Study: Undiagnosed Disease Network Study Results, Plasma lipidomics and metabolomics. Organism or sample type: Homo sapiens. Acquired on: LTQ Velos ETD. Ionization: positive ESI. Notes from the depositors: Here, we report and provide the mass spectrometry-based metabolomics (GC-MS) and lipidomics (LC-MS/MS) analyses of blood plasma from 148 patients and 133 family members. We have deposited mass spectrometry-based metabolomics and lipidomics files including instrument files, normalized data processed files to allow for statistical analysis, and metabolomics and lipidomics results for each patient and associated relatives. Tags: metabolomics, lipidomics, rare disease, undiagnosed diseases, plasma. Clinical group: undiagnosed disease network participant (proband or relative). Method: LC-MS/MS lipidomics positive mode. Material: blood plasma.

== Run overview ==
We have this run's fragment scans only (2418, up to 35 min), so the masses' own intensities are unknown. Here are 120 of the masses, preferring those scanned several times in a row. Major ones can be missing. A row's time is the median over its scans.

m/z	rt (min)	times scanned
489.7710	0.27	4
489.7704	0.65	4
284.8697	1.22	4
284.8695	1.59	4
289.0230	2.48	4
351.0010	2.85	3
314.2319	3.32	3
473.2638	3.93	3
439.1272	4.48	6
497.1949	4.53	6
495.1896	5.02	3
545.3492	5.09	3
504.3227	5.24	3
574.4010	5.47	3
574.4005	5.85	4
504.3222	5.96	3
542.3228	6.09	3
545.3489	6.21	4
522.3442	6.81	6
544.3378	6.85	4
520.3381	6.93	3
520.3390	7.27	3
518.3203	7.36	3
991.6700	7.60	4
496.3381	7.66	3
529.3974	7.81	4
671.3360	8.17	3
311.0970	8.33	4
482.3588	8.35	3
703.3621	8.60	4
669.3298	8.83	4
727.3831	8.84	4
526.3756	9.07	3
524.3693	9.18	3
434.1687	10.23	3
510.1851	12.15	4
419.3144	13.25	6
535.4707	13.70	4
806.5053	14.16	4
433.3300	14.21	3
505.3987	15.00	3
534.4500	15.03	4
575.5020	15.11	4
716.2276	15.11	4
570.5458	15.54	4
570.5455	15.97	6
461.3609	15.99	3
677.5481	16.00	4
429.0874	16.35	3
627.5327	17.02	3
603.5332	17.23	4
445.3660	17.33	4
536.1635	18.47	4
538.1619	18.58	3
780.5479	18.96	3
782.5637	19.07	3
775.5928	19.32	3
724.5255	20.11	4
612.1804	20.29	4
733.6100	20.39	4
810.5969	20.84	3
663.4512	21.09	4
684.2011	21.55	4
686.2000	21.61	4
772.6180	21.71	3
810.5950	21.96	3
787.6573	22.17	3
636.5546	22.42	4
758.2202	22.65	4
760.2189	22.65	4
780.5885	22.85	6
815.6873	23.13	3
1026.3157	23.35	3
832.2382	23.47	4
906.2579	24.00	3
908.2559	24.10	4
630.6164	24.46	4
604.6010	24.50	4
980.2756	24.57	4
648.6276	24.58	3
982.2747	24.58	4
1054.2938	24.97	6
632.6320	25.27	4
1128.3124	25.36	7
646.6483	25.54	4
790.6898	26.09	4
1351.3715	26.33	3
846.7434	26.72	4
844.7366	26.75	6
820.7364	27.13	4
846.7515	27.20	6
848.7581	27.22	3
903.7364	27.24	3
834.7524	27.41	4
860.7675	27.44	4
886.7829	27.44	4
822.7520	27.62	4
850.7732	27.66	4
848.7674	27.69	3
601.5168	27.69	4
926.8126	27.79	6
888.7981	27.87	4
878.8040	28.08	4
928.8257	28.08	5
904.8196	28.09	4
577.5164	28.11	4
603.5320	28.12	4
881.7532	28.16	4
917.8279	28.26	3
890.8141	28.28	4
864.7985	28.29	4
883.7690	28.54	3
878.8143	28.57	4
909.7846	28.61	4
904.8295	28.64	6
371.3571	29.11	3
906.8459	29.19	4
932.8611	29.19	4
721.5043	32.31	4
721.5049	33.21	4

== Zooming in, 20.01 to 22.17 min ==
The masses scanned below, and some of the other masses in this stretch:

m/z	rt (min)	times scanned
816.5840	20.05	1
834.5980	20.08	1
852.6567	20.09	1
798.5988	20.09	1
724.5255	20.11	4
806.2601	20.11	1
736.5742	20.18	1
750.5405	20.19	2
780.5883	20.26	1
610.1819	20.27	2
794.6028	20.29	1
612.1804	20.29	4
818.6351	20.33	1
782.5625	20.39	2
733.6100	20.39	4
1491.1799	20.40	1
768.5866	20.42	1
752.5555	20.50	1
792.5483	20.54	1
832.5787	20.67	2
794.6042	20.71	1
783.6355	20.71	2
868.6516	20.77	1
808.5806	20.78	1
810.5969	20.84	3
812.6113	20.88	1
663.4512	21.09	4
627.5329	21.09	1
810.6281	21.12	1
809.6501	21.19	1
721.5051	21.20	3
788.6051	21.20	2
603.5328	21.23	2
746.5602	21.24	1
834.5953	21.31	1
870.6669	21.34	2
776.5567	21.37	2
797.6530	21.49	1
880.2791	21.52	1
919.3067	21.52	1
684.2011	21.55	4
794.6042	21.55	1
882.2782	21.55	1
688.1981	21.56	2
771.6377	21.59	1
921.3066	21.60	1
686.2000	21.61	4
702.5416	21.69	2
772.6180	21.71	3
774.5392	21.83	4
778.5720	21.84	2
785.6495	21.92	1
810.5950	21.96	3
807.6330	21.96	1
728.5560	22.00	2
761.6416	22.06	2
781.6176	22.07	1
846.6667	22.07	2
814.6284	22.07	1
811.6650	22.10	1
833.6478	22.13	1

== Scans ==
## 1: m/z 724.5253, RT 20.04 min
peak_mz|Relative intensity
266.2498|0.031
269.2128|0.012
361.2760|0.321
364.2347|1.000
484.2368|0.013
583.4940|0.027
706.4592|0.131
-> The ion is C41H75NO7P+.

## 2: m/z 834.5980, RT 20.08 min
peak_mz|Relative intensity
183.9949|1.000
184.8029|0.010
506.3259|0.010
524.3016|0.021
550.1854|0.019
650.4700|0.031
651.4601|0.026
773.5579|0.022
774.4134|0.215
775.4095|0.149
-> A weak lead: PC 40:6, C48H84NO8P, [M+H]+. This scan alone may not settle the call. Estimated probability 0.67.

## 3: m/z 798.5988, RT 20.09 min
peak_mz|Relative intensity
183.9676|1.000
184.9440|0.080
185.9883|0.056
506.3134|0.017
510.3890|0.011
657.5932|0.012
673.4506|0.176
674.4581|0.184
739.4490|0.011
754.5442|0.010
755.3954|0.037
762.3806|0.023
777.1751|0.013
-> The ion is C45H85NO8P+. This scan alone may not settle the call. Some main peaks are unassigned, so the spectrum may be mixed.

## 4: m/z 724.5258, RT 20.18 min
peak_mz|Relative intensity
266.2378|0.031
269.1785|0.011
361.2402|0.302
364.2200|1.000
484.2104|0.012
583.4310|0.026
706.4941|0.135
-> Ion formula probably C41H75NO7P+. This scan alone may not settle the call.

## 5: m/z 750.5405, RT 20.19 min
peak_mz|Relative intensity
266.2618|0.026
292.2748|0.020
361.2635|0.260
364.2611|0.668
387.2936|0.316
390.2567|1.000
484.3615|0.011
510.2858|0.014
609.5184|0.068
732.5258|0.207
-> Ion formula probably C43H77NO7P+. This scan alone may not settle the call.

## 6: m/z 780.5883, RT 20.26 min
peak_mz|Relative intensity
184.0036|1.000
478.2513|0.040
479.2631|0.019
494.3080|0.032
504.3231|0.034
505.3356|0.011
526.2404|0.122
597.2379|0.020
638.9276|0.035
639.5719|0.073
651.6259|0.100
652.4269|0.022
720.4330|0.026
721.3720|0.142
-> Ion formula probably C45H83NO7P+.
Peak assignments: 639.5719 C43H75O3+; 651.6259 C42H83O4+

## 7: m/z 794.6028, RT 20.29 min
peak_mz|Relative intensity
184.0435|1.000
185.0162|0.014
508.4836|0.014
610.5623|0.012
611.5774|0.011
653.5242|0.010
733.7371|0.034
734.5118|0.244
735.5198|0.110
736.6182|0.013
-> The ion is C46H85NO7P+. Estimated probability 0.91. Likely class: Glycerophospholipids. This scan alone may not settle the call.

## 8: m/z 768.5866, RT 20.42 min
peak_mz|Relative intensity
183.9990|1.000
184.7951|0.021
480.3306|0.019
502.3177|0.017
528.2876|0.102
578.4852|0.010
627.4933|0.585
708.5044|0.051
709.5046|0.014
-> Ion formula probably C44H83NO7P+. This scan alone may not settle the call.

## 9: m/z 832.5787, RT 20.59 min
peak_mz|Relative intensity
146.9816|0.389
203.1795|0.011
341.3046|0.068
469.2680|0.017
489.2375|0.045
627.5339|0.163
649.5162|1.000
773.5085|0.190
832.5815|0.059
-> A weak lead: PC 38:4, C46H84NO8P, [M+Na]+. Estimated probability 0.50.
Peak assignments: 146.9816 C2H5NaO4P+; 341.3046 C21H41O3+; 489.2375 C25H39NaO6P+; 627.5339 C41H71O4+; 773.5085 C43H75NaO8P+ loss of C3H9N; 832.5815 precursor

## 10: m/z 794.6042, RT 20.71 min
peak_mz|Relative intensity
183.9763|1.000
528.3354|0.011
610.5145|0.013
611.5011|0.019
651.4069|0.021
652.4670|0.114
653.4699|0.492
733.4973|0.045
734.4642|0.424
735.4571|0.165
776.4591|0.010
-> A weak lead: PC 38:3, C46H86NO8P, [M+H-H2O]+. Estimated probability 0.67.
Peak assignments: 652.4670 C37H67NO6P+

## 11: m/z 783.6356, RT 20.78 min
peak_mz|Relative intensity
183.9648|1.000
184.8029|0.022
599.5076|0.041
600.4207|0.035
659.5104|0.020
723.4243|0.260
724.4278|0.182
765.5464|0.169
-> Ion formula probably C45H88N2O6P+. This scan alone may not settle the call. Some main peaks are unassigned, so the spectrum may be mixed.

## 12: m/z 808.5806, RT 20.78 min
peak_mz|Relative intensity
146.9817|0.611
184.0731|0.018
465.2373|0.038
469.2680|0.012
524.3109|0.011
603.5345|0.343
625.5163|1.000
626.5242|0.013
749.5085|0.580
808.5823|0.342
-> Ion formula probably C44H84NNaO8P+. Estimated probability 0.64. Likely class: Glycerophospholipids.
Peak assignments: 146.9817 C2H5NaO4P+; 603.5345 C39H71O4+; 749.5085 C41H75NaO8P+ loss of C3H9N; 808.5823 precursor

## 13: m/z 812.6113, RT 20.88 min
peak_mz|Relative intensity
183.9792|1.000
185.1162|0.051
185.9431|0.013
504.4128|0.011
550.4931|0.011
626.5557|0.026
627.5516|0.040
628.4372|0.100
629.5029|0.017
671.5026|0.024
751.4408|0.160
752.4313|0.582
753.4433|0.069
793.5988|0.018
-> Ion C46H87NO8P+, likely [M+H]+ of C46H86NO8P; structure open. This scan alone may not settle the call. Estimated probability 0.78.
Peak assignments: 185.1162 C10H17O3+

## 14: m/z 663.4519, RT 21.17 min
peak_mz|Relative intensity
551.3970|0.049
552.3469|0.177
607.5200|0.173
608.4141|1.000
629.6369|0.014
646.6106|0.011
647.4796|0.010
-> Likely Tris(2,4-di-tert-butylphenyl)phosphate, CC(C)(C)c1ccc(OP(=O)(Oc2ccc(C(C)(C)C)cc2C(C)(C)C)Oc2ccc(C(C)(C)C)cc2C(C)(C)C)c(C(C)(C)C)c1 (C42H63O4P, [M+H]+). Estimated probability 0.78. Likely class: Organic phosphoric acids and derivatives. This scan alone may not settle the call.
Possible structures for C42H63O4P [M+H]+ (probability): Tris(2,4-di-tert-butylphenyl)phosphate, CC(C)(C)c1ccc(OP(=O)(Oc2ccc(C(C)(C)C)cc2C(C)(C)C)Oc2ccc(C(C)(C)C)cc2C(C)(C)C)c(C(C)(C)C)c1 0.78; none of these 0.22

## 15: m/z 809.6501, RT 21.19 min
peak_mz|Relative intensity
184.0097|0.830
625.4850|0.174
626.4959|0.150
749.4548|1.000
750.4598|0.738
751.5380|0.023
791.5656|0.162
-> Ion formula probably C47H90N2O6P+. This scan alone may not settle the call. Some main peaks are unassigned, so the spectrum may be mixed.

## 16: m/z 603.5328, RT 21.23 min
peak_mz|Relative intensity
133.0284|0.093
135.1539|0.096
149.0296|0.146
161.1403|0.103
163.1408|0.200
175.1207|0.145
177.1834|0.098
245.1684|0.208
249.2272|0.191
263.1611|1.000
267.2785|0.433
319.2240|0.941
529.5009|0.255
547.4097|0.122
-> Ion formula probably C39H71O4+.

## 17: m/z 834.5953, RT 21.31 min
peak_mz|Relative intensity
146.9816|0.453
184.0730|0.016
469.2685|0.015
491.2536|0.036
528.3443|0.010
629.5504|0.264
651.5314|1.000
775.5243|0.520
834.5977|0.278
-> Ion formula probably C46H86NNaO8P+. Estimated probability 0.59. Likely class: Glycerophospholipids.
Peak assignments: 146.9816 C2H5NaO4P+; 629.5504 C41H73O4+; 775.5243 C43H77NaO8P+ loss of C3H9N; 834.5977 precursor

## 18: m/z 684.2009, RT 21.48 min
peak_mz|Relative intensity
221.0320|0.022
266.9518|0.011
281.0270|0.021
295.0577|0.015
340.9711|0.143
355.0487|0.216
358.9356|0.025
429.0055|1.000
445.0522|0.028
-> Likely siloxane background ion. This scan alone may not settle the call. Estimated probability 0.93.

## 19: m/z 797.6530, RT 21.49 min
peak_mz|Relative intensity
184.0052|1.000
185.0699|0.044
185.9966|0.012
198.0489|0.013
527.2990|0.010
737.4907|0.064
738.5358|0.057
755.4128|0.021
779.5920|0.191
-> Ion formula probably C46H90N2O6P+. This scan alone may not settle the call. Some main peaks are unassigned, so the spectrum may be mixed.

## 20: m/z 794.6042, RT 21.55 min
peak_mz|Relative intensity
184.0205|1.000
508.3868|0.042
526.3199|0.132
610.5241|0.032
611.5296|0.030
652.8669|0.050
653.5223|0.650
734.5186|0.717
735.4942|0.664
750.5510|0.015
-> Ion formula probably C46H85NO7P+. This scan alone may not settle the call. Some main peaks are unassigned, so the spectrum may be mixed.

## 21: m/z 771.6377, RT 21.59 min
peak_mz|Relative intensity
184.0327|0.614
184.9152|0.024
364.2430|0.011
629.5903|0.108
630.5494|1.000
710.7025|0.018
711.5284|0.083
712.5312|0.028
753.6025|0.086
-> Likely the lipid SM 39:2;O2 (C44H87N2O6P, [M+H]+). This scan alone may not settle the call. Estimated probability 0.74.

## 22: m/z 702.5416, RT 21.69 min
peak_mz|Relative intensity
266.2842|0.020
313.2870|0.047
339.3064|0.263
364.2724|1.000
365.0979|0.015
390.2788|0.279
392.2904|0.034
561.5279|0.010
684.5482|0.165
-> The ion is C39H77NO7P+. Estimated probability 0.97. Likely class: Glycerophospholipids. This scan alone may not settle the call.

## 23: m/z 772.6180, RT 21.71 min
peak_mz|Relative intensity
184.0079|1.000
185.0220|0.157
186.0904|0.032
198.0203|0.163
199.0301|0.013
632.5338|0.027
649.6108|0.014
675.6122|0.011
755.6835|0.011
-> Likely the lipid PE 39:0 (C44H88NO8P, [M+H-H2O]+). Estimated probability 0.72.

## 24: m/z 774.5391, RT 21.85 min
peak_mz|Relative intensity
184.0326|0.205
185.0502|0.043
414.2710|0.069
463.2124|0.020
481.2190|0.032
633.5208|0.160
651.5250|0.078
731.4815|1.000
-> Ion formula probably C43H78NNaO7P+. This scan alone may not settle the call.

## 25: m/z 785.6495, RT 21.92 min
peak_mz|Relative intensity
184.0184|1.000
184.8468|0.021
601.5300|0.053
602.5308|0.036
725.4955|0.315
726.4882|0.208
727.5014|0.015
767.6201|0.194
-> Ion formula probably C45H90N2O6P+. This scan alone may not settle the call.

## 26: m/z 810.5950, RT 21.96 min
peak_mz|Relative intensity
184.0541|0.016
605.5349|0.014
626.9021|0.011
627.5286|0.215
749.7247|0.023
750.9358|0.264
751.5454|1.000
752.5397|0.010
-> The ion is C44H86NNaO8P+. This scan alone may not settle the call. Estimated probability 0.93.

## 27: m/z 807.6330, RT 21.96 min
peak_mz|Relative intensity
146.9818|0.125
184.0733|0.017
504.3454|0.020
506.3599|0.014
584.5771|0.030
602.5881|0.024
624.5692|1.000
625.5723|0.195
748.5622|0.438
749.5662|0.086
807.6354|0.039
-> [M+Na]+ of SM 40:2;O2, C45H89N2O6P. Estimated probability 0.94.
Peak assignments: 146.9818 C2H5NaO4P+; 748.5622 C42H80NNaO6P+ loss of C3H9N; 807.6354 precursor

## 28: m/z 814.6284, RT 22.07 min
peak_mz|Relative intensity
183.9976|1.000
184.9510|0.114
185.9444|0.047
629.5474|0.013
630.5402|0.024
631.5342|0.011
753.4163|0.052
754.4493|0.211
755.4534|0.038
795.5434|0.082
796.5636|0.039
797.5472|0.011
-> Ion formula probably C46H89NO8P+. This scan alone may not settle the call. Some main peaks are unassigned, so the spectrum may be mixed.

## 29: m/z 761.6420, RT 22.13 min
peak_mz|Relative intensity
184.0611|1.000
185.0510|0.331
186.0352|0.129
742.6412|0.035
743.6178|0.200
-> Ion formula probably C43H88N2O6P+. What was isolated is the M+2 isotope of that ion.

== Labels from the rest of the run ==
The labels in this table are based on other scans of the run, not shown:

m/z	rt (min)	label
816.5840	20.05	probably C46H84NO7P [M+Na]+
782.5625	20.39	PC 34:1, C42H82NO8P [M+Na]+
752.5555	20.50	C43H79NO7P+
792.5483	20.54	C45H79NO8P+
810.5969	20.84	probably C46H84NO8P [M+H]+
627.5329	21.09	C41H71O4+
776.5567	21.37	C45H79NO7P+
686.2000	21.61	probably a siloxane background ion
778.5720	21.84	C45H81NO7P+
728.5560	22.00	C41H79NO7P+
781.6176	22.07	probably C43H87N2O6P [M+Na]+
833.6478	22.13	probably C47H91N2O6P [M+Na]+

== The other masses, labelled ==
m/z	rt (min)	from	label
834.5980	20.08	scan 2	tentatively PC 40:6, C48H84NO8P [M+H]+
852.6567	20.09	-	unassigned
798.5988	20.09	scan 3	probably C45H85NO8P+ (the spectrum may be mixed)
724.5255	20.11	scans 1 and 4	probably C41H75NO7P+
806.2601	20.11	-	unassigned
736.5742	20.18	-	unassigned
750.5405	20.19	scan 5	tentatively C43H77NO7P+
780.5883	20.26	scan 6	tentatively C45H83NO7P+
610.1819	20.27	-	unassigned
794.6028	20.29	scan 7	probably C46H85NO7P+
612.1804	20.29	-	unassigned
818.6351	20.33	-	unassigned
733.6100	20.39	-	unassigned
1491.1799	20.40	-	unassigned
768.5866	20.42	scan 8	tentatively C44H83NO7P+
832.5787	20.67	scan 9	tentatively PC 38:4, C46H84NO8P [M+Na]+
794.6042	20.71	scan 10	tentatively PC 38:3, C46H86NO8P [M+H-H2O]+
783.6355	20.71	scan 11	tentatively C45H88N2O6P+ (the spectrum may be mixed)
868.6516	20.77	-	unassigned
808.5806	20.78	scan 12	tentatively C44H84NNaO8P+
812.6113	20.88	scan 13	probably C46H86NO8P [M+H]+
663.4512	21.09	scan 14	likely Tris(2,4-di-tert-butylphenyl)phosphate, C42H63O4P [M+H]+, usually a lab contaminant
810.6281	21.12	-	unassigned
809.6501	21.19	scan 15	tentatively C47H90N2O6P+ (the spectrum may be mixed)
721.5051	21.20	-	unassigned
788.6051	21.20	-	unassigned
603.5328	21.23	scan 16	tentatively C39H71O4+
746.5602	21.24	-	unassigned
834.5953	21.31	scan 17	tentatively C46H86NNaO8P+
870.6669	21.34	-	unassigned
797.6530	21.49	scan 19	tentatively C46H90N2O6P+ (the spectrum may be mixed)
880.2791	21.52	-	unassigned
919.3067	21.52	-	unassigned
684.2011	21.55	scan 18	probably a siloxane background ion
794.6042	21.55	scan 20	tentatively C46H85NO7P+ (the spectrum may be mixed)
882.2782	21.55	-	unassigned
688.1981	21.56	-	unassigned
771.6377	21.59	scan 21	likely SM 39:2;O2, C44H87N2O6P [M+H]+
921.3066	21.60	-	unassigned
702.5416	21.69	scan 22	probably C39H77NO7P+
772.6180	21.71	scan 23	likely PE 39:0, C44H88NO8P [M+H-H2O]+
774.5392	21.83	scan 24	tentatively C43H78NNaO7P+
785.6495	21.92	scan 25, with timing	probably [M+H]+ of the molecule that gives 807.6330 (SM 40:2;O2)
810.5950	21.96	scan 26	probably C44H86NNaO8P+
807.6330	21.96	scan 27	SM 40:2;O2, C45H89N2O6P [M+Na]+
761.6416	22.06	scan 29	perhaps an isotope peak of C43H88N2O6P+
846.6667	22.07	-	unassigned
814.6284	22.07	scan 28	tentatively C46H89NO8P+ (the spectrum may be mixed)
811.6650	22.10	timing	probably [M+H]+ of the molecule that gives 833.6478 (C47H91N2O6P)

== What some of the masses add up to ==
- At 21.96 min, 2 masses probably come from one molecule, SM 40:2;O2 (C45H89N2O6P): 807.6330 [M+Na]+ and 785.6495 [M+H]+.
- At 22.13 min, 2 masses probably come from one molecule, C47H91N2O6P: 833.6478 [M+Na]+ and 811.6650 [M+H]+.